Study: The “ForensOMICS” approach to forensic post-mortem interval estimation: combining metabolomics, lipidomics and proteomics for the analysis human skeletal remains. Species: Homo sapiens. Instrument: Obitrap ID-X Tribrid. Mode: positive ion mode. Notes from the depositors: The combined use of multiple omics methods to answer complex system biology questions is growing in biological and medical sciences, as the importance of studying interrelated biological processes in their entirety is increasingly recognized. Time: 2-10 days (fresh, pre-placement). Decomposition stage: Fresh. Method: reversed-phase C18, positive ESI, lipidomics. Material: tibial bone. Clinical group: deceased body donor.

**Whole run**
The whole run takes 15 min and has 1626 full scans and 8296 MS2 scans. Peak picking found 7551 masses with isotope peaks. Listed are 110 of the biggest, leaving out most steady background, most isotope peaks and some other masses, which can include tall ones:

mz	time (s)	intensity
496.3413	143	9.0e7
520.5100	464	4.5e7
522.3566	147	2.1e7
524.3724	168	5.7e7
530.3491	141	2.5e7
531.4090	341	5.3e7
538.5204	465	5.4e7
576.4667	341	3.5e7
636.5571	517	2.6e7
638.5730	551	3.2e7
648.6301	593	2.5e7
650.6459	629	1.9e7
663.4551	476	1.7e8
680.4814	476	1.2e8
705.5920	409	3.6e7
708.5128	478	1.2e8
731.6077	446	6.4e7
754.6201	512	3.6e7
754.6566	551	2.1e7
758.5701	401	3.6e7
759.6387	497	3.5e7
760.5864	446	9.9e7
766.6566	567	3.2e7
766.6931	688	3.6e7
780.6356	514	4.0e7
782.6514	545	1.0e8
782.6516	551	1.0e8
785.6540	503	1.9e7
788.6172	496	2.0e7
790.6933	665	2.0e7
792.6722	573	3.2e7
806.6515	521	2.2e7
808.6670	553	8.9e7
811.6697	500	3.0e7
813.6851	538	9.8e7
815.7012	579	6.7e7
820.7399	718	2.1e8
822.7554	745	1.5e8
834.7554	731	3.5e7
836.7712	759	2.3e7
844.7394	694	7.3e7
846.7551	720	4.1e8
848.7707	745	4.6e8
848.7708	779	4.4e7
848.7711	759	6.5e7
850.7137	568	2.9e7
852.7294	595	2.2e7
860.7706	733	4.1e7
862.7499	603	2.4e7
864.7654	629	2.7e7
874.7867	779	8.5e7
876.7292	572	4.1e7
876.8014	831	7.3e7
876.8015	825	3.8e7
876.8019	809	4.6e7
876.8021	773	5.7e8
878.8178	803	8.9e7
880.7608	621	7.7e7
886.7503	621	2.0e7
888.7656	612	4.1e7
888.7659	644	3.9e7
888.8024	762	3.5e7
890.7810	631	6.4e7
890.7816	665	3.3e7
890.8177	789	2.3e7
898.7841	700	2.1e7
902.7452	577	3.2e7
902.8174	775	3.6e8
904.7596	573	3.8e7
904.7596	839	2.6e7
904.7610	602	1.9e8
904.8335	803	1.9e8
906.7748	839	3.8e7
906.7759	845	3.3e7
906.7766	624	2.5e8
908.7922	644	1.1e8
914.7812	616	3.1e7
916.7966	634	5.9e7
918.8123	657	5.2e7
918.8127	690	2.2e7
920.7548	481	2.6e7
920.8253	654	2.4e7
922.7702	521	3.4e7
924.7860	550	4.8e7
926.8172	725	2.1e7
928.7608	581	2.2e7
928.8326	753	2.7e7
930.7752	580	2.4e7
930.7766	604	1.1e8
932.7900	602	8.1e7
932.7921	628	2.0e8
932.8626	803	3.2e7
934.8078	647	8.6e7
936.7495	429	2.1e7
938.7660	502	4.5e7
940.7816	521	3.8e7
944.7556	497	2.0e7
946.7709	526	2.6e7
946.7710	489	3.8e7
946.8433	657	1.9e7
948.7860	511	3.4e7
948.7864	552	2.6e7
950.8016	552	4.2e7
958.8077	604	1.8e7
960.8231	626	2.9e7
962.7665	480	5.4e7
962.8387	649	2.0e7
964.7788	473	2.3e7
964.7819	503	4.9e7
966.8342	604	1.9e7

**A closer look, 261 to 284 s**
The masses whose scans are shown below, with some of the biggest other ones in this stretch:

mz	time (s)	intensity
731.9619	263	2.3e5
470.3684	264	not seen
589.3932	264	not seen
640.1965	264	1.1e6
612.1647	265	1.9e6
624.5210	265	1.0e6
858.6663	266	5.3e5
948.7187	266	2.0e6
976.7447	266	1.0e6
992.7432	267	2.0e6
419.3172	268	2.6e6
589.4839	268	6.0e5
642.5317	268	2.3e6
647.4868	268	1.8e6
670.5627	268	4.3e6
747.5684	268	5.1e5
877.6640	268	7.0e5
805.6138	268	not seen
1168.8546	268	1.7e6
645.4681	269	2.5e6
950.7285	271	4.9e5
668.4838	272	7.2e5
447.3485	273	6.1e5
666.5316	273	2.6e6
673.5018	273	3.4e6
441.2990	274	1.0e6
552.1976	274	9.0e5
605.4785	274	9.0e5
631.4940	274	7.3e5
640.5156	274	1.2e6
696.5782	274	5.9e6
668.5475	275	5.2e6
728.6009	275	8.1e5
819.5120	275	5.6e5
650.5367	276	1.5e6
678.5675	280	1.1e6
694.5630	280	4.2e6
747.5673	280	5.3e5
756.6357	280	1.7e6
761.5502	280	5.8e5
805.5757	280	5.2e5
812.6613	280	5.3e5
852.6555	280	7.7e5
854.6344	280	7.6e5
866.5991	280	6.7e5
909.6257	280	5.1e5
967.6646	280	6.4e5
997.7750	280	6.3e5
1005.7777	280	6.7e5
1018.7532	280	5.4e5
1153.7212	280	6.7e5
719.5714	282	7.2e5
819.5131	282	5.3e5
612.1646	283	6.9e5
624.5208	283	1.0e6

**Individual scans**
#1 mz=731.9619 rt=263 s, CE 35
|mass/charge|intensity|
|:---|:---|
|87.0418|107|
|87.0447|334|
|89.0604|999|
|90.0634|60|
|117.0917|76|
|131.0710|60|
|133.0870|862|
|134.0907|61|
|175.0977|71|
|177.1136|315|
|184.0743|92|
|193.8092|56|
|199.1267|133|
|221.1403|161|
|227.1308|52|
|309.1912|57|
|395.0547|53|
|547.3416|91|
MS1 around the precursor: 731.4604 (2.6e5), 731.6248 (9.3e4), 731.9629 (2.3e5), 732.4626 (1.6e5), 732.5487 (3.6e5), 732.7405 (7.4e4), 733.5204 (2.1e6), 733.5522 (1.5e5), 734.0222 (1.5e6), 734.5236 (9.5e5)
By mass alone: 131.0710 C6H11O3+, 117.0917 C6H13O2+, 89.0604 C4H9O2+, 87.0447 C4H7O2+. Possible markers: 89.0604 (polyethylene glycol unit). Formula: undetermined. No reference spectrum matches. The spectrum may be mixed.

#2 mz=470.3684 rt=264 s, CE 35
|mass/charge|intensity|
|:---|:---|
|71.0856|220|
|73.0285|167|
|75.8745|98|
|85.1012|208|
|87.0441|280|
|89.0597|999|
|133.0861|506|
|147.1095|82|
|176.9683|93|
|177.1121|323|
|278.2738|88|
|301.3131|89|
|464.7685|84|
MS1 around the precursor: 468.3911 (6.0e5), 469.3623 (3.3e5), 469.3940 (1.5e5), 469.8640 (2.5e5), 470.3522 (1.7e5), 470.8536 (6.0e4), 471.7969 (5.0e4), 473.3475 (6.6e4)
Ion formula probably C23H52NO8+. (p = 0.65).
Possible structures for C23H48O8 [M+NH4]+ (probability): 0.30 CCCCCCCCCOCCOCCOCCOCCOCCOCCOCCO; 0.70 something else
Peak formulas, by exact mass: 177.1121: C8H17O4+; 89.0597: C4H9O2+; 87.0441: C4H7O2+; 85.1012: C6H13+; 73.0285: C3H5O2+; 71.0856: C5H11+

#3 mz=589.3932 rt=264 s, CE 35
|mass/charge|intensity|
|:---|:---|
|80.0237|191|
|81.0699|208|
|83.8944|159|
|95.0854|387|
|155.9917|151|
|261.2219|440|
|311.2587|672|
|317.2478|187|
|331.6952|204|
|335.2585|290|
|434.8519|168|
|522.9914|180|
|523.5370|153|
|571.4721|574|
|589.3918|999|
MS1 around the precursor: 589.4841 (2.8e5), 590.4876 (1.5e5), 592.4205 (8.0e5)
By mass alone: 95.0854 C7H11+, 81.0699 C6H9+, 80.0237 C3H2N3+. Formula: undetermined. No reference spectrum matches.

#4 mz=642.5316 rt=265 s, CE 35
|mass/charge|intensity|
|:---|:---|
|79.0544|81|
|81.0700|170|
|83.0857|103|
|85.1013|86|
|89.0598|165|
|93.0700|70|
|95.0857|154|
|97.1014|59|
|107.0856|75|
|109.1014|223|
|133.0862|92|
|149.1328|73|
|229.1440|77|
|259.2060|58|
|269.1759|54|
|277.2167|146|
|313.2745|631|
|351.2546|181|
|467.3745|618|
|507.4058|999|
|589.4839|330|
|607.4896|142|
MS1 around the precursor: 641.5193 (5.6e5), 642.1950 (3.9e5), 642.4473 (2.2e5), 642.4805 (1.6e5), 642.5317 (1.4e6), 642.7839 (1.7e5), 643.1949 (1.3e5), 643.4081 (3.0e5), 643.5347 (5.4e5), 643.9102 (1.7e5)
Ion formula probably C37H72NO7+. (p = 0.77).
Peak formulas, by exact mass: 589.4839: C37H65O5+; 467.3745: C28H51O5+; 351.2546: C24H33NO+•; 313.2745: C19H37O3+; 277.2167: C18H29O2+; 269.1759: C15H25O4+; 259.2060: C18H27O+; 229.1440: C12H21O4+; 149.1328: C11H17+; 109.1014: C8H13+; 107.0856: C8H11+; 97.1014: C7H13+; 95.0857: C7H11+; 93.0700: C7H9+; 85.1013: C6H13+; 83.0857: C6H11+; 81.0700: C6H9+; 79.0544: C6H7+

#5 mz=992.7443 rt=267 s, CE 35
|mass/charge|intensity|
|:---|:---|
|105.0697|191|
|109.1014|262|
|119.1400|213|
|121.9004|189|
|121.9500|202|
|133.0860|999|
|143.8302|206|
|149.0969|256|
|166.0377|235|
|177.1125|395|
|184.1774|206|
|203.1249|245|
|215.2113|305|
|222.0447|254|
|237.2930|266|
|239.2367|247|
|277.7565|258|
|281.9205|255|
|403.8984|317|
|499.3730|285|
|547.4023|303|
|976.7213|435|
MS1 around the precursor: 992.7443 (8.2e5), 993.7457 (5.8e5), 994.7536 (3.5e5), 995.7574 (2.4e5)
Ion formula probably C57H102NO12+. A better scan would help confirm this.

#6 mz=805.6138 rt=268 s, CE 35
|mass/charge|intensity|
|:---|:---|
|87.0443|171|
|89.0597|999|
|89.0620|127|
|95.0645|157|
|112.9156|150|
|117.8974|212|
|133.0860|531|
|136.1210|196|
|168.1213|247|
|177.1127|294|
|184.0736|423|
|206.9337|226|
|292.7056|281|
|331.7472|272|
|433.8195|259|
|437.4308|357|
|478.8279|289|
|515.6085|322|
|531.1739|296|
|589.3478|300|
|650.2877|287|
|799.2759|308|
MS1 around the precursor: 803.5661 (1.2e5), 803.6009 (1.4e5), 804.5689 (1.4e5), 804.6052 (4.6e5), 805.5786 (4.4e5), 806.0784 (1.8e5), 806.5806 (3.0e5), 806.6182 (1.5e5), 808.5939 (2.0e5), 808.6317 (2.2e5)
By mass alone: 89.0597 C4H9O2+, 87.0443 C4H7O2+. Possible markers: 89.0597 (polyethylene glycol unit). Formula: undetermined. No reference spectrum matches.

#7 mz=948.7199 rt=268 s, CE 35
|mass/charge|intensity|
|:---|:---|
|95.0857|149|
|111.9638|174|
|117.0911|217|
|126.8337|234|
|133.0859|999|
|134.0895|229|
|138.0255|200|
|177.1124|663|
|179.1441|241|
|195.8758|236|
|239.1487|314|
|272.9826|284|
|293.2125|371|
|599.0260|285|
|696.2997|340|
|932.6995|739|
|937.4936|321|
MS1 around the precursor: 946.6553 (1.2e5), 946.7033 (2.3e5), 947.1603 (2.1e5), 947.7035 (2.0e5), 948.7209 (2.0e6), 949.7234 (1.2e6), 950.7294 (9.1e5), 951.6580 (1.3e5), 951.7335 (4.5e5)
Ion formula probably C48H102NO16+. A better scan would help confirm this.

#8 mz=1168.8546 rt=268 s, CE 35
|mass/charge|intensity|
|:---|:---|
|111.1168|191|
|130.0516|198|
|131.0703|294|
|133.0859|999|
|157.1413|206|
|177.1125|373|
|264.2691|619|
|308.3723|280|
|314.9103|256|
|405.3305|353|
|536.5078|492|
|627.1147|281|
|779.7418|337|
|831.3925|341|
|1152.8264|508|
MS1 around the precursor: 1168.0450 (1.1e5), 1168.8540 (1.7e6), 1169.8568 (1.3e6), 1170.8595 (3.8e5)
By mass alone: 131.0703 C6H11O3+, 111.1168 C8H15+. Formula: undetermined. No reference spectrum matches.

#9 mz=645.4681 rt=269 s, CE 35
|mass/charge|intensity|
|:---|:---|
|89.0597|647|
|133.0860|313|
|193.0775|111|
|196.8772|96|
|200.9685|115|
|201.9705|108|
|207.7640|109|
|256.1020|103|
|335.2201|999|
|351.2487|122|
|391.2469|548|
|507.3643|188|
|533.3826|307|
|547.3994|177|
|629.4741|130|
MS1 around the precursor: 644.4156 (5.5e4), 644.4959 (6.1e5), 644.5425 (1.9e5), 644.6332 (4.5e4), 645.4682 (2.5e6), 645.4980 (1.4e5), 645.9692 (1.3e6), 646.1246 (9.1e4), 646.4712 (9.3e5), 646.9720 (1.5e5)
Ion C37H66NaO7+, likely [M+Na]+ of C37H66O7; structure open. This ion alone may not settle the call. (p = 0.76).
Peak formulas, by exact mass: 507.3643: C28H52NaO6+

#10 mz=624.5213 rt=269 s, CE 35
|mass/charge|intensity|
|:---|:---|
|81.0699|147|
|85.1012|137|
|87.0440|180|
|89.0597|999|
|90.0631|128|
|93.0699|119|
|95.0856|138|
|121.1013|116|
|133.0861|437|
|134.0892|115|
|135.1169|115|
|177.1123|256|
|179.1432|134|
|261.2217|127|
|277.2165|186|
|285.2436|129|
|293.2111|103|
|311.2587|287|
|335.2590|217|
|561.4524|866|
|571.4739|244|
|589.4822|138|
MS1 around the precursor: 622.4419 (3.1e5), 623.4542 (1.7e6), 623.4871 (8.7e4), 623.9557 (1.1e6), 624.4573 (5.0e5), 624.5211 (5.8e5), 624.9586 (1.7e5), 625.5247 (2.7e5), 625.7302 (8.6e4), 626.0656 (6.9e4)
Ion formula probably C37H70NO6+. The spectrum may be mixed.
Peak formulas, by exact mass: 589.4822: C37H65O5+; 571.4739: C37H63O4+; 561.4524: C35H61O5+; 335.2590: C21H35O3+; 311.2587: C19H35O3+; 293.2111: C18H29O3+; 285.2436: C17H33O3+; 277.2165: C18H29O2+; 261.2217: C18H29O+; 179.1432: C12H19O+; 95.0856: C7H11+; 93.0699: C7H9+; 87.0440: C4H7O2+; 85.1012: C6H13+; 81.0699: C6H9+

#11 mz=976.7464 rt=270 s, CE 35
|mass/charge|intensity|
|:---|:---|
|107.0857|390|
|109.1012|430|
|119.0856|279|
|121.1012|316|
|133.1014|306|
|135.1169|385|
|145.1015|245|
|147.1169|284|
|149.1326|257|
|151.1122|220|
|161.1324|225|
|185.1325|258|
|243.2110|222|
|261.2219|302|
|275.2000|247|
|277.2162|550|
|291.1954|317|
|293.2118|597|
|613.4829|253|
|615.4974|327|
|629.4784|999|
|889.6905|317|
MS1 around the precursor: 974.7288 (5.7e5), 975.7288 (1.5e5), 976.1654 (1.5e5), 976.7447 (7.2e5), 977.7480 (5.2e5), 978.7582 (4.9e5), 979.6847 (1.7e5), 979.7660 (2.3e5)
By mass alone: 161.1324 C12H17+, 151.1122 C10H15O+, 149.1326 C11H17+, 147.1169 C11H15+, 145.1015 C11H13+, 119.0856 C9H11+, 109.1012 C8H13+, 107.0857 C8H11+. Formula: undetermined. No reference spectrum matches.

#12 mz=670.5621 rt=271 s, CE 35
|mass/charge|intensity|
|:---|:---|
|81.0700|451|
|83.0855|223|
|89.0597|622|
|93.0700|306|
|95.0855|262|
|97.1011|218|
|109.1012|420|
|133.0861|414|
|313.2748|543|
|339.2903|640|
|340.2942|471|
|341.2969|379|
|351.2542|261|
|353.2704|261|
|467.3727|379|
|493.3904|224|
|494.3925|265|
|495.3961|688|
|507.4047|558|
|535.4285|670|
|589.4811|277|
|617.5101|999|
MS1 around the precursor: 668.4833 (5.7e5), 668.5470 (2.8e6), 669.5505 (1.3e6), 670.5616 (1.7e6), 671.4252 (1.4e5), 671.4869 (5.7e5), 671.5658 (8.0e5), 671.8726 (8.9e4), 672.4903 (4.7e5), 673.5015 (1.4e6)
Ion formula probably C39H76NO7+. A better scan would help confirm this. (p = 0.87).
Peak formulas, by exact mass: 589.4811: C37H65O5+; 467.3727: C28H51O5+; 353.2704: C24H35NO+•; 351.2542: C21H35O4+; 339.2903: C21H39O3+; 313.2748: C19H37O3+; 109.1012: C8H13+; 97.1011: C7H13+; 95.0855: C7H11+; 93.0700: C7H9+; 83.0855: C6H11+; 81.0700: C6H9+

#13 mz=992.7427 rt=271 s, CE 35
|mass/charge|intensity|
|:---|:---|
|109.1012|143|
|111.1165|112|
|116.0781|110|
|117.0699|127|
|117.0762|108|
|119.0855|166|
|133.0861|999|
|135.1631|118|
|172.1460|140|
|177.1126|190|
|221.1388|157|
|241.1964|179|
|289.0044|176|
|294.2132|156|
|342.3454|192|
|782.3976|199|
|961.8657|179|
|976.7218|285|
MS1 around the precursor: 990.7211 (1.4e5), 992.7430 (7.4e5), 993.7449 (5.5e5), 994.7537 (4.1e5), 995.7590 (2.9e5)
Ion formula probably C57H102NO12+. A better scan would help confirm this. (p = 0.71).
Peak formulas, by exact mass: 976.7218: C57H100O12+•; 119.0855: C9H11+; 117.0699: C9H9+; 111.1165: C8H15+; 109.1012: C8H13+

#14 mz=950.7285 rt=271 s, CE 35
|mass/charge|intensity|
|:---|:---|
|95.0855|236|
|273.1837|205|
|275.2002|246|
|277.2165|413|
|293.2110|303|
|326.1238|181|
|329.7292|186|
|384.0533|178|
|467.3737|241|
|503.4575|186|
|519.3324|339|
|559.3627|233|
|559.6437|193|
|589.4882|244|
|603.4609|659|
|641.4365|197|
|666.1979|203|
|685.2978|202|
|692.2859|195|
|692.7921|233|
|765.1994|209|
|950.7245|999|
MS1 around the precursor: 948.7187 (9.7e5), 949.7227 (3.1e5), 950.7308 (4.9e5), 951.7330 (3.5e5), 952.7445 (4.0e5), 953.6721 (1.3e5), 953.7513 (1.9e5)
Ion formula probably C48H102NO16+. The selected precursor is its M+2 isotope peak.

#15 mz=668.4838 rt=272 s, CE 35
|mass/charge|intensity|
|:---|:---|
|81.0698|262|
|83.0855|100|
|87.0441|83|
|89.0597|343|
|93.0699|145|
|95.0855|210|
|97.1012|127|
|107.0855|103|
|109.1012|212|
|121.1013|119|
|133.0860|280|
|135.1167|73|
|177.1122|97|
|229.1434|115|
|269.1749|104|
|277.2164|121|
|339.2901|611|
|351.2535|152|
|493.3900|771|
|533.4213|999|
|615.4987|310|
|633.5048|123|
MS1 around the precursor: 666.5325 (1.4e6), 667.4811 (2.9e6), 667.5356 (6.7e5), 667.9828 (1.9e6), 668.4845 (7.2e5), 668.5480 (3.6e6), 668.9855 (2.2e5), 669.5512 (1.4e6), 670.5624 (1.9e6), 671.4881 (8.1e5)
By mass alone: 109.1012 C8H13+, 107.0855 C8H11+, 97.1012 C7H13+, 95.0855 C7H11+, 93.0699 C7H9+, 89.0597 C4H9O2+, 87.0441 C4H7O2+, 83.0855 C6H11+, 81.0698 C6H9+. Possible markers: 89.0597 (polyethylene glycol unit). Candidate ion formulas, none certain: C34H67N3NaO8+ 0.40. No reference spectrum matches. The spectrum may be mixed.

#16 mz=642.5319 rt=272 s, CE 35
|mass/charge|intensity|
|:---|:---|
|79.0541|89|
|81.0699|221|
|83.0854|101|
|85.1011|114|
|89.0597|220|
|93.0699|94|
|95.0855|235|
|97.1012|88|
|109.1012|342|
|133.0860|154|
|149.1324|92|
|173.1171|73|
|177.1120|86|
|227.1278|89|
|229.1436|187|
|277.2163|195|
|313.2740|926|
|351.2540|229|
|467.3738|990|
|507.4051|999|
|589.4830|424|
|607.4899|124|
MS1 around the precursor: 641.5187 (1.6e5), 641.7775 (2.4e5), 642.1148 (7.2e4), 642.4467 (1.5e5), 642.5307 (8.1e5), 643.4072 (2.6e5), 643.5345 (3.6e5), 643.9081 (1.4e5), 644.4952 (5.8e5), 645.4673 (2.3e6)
Ion formula probably C37H72NO7+. (p = 0.77).
Peak formulas, by exact mass: 589.4830: C37H65O5+; 467.3738: C28H51O5+; 351.2540: C21H35O4+; 313.2740: C19H37O3+; 277.2163: C18H29O2+; 229.1436: C12H21O4+; 227.1278: C12H19O4+; 173.1171: C9H17O3+; 149.1324: C11H17+; 109.1012: C8H13+; 97.1012: C7H13+; 95.0855: C7H11+; 93.0699: C7H9+; 85.1011: C6H13+; 83.0854: C6H11+; 81.0699: C6H9+; 79.0541: C6H7+

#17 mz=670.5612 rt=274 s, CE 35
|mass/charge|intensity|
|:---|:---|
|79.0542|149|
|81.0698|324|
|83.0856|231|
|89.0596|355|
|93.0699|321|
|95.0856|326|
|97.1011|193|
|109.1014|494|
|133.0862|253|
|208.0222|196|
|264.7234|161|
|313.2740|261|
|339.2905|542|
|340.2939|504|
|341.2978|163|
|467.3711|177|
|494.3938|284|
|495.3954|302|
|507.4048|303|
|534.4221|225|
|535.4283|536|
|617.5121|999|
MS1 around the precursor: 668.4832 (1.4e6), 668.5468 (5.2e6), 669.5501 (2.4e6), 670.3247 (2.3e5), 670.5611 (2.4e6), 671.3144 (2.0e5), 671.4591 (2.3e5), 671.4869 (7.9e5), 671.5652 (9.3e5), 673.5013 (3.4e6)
Ion formula probably C39H76NO7+.
Peak formulas, by exact mass: 617.5121: C39H69O5+; 467.3711: C28H51O5+; 339.2905: C21H39O3+; 313.2740: C19H37O3+; 109.1014: C8H13+; 97.1011: C7H13+; 95.0856: C7H11+; 93.0699: C7H9+; 83.0856: C6H11+; 81.0698: C6H9+; 79.0542: C6H7+

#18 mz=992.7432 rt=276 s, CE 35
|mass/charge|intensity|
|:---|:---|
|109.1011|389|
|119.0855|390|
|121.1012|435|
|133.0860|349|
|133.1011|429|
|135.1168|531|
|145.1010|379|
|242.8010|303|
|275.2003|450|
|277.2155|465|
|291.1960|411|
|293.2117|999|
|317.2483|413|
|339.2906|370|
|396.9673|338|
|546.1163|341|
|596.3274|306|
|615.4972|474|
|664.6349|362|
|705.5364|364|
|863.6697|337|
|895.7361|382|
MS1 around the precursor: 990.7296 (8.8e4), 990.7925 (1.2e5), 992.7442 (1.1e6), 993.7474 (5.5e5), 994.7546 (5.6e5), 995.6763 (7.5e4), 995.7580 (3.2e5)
Ion formula probably C57H102NO12+. A better scan would help confirm this. (p = 0.75).
Peak formulas, by exact mass: 615.4972: C39H67O5+; 339.2906: C21H39O3+; 317.2483: C21H33O2+; 293.2117: C18H29O3+; 291.1960: C18H27O3+; 277.2155: C18H29O2+; 275.2003: C18H27O2+; 145.1010: C11H13+; 119.0855: C9H11+; 109.1011: C8H13+

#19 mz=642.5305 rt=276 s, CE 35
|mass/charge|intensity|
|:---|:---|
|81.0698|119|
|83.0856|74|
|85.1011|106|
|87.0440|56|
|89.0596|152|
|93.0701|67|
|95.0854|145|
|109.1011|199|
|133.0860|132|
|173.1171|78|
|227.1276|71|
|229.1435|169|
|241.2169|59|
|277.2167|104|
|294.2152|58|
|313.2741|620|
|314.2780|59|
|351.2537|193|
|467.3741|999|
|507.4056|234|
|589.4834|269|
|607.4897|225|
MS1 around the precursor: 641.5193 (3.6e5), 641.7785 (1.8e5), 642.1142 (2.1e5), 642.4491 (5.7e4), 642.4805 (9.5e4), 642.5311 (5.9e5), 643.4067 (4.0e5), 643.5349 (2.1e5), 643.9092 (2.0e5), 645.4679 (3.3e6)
Ion C37H72NO7+, likely [M+NH4]+ of C37H68O7; structure open. (p = 0.74).
Peak formulas, by exact mass: 589.4834: C37H65O5+; 467.3741: C28H51O5+; 351.2537: C21H35O4+; 313.2741: C19H37O3+; 277.2167: C18H29O2+; 241.2169: C15H29O2+; 229.1435: C12H21O4+; 227.1276: C12H19O4+; 173.1171: C9H17O3+; 109.1011: C8H13+; 95.0854: C7H11+; 93.0701: C7H9+; 87.0440: C4H7O2+; 85.1011: C6H13+; 83.0856: C6H11+; 81.0698: C6H9+

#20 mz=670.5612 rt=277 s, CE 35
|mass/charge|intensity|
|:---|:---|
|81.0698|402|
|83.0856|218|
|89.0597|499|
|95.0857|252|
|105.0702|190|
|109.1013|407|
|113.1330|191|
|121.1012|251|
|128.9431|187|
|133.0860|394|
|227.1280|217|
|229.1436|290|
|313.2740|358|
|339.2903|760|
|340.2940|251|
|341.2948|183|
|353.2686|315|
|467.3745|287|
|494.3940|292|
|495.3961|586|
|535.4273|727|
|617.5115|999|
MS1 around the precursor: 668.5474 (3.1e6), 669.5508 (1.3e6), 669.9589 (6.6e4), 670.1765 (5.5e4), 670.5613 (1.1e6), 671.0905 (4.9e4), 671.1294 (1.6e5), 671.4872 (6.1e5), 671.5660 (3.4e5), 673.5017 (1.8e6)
Ion formula probably C39H76NO7+. A better scan would help confirm this. (p = 0.77).
Peak formulas, by exact mass: 617.5115: C39H69O5+; 467.3745: C28H51O5+; 353.2686: C21H37O4+; 339.2903: C21H39O3+; 313.2740: C19H37O3+; 229.1436: C12H21O4+; 227.1280: C12H19O4+; 113.1330: C8H17+; 109.1013: C8H13+; 105.0702: C8H9+; 95.0857: C7H11+; 83.0856: C6H11+; 81.0698: C6H9+

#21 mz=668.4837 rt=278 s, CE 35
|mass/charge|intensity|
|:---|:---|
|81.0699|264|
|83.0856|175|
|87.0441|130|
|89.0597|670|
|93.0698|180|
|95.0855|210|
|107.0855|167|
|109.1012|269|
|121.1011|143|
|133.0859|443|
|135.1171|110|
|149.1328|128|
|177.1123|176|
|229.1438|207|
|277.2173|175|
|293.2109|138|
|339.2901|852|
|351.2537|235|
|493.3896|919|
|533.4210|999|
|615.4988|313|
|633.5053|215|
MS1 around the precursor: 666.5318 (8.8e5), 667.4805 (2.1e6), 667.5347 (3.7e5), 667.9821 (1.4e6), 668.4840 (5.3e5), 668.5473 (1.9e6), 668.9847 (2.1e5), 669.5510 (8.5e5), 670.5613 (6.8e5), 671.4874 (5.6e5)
By mass alone: 149.1328 C11H17+, 109.1012 C8H13+, 107.0855 C8H11+, 95.0855 C7H11+, 93.0698 C7H9+, 89.0597 C4H9O2+, 87.0441 C4H7O2+, 83.0856 C6H11+, 81.0699 C6H9+. Possible markers: 89.0597 (polyethylene glycol unit). Candidate ion formulas, none certain: C34H67N3NaO8+ 0.49; C36H66N3O8+ 0.09. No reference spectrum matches. The spectrum may be mixed.

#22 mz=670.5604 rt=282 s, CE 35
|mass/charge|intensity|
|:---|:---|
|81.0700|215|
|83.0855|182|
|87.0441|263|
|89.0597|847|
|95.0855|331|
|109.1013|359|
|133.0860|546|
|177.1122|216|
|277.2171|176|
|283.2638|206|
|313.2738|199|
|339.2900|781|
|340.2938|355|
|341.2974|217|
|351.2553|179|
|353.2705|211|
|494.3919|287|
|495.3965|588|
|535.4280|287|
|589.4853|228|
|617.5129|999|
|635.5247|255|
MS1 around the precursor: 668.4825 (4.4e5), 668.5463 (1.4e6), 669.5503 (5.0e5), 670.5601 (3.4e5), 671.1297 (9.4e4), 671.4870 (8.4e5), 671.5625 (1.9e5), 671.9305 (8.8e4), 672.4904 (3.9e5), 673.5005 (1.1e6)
By mass alone: 109.1013 C8H13+, 95.0855 C7H11+, 89.0597 C4H9O2+, 87.0441 C4H7O2+, 83.0855 C6H11+, 81.0700 C6H9+. Possible markers: 89.0597 (polyethylene glycol unit). Formula: undetermined. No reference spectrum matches.

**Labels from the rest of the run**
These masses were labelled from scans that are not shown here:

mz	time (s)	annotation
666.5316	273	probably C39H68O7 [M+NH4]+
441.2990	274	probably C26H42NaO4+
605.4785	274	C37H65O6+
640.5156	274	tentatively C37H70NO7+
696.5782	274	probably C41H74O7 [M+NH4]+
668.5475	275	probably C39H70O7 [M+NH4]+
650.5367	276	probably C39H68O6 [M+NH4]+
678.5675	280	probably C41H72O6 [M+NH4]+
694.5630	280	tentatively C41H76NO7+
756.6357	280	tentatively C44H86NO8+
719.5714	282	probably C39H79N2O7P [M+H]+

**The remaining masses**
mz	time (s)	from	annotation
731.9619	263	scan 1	not assigned
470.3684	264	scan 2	tentatively C23H52NO8+ (not in the survey scan, so doubtful)
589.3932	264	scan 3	not assigned
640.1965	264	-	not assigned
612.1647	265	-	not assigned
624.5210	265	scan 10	tentatively C37H70NO6+ (the spectrum may be mixed)
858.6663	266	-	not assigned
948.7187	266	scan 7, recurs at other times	tentatively C48H102NO16+ (perhaps background, or a peak's tail)
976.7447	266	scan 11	not assigned
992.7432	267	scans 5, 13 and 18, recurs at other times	tentatively C57H102NO12+ (perhaps background, or a peak's tail)
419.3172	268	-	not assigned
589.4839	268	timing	probably [M+H-2H2O]+ of the molecule that gives 642.5317 (C37H68O7)
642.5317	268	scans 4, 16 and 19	probably C37H68O7 [M+NH4]+
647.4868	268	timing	probably [M+Na]+ of the molecule that gives 642.5317 (C37H68O7)
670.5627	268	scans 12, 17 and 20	tentatively C39H76NO7+
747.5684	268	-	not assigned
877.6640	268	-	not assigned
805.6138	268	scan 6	not assigned
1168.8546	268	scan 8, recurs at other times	not assigned (perhaps background, or a peak's tail)
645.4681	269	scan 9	probably C37H66O7 [M+Na]+
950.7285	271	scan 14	perhaps an isotope peak of C48H102NO16+
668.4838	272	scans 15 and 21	not assigned
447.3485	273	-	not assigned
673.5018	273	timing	probably [M+Na]+ of the molecule that gives 668.5475 (C39H70O7)
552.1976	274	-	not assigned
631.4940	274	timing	probably [M+H-H2O]+ of the molecule that gives 666.5316 (C39H68O7)
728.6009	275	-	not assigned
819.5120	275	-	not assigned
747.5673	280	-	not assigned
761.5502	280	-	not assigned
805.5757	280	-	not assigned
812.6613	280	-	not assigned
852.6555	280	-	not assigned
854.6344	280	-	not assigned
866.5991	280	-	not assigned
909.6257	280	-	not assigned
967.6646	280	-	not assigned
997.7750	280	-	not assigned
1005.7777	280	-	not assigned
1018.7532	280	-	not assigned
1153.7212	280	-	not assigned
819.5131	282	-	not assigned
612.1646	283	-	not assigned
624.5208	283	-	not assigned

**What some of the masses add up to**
- At 268 s, 3 masses probably come from one molecule, C37H68O7: 642.5317 [M+NH4]+, 647.4868 [M+Na]+ and 589.4839 [M+H-2H2O]+.
- At 273 s, 2 masses probably come from one molecule, C39H68O7: 666.5316 [M+NH4]+ and 631.4940 [M+H-H2O]+.
- At 275 s, 2 masses probably come from one molecule, C39H70O7: 668.5475 [M+NH4]+ and 673.5018 [M+Na]+.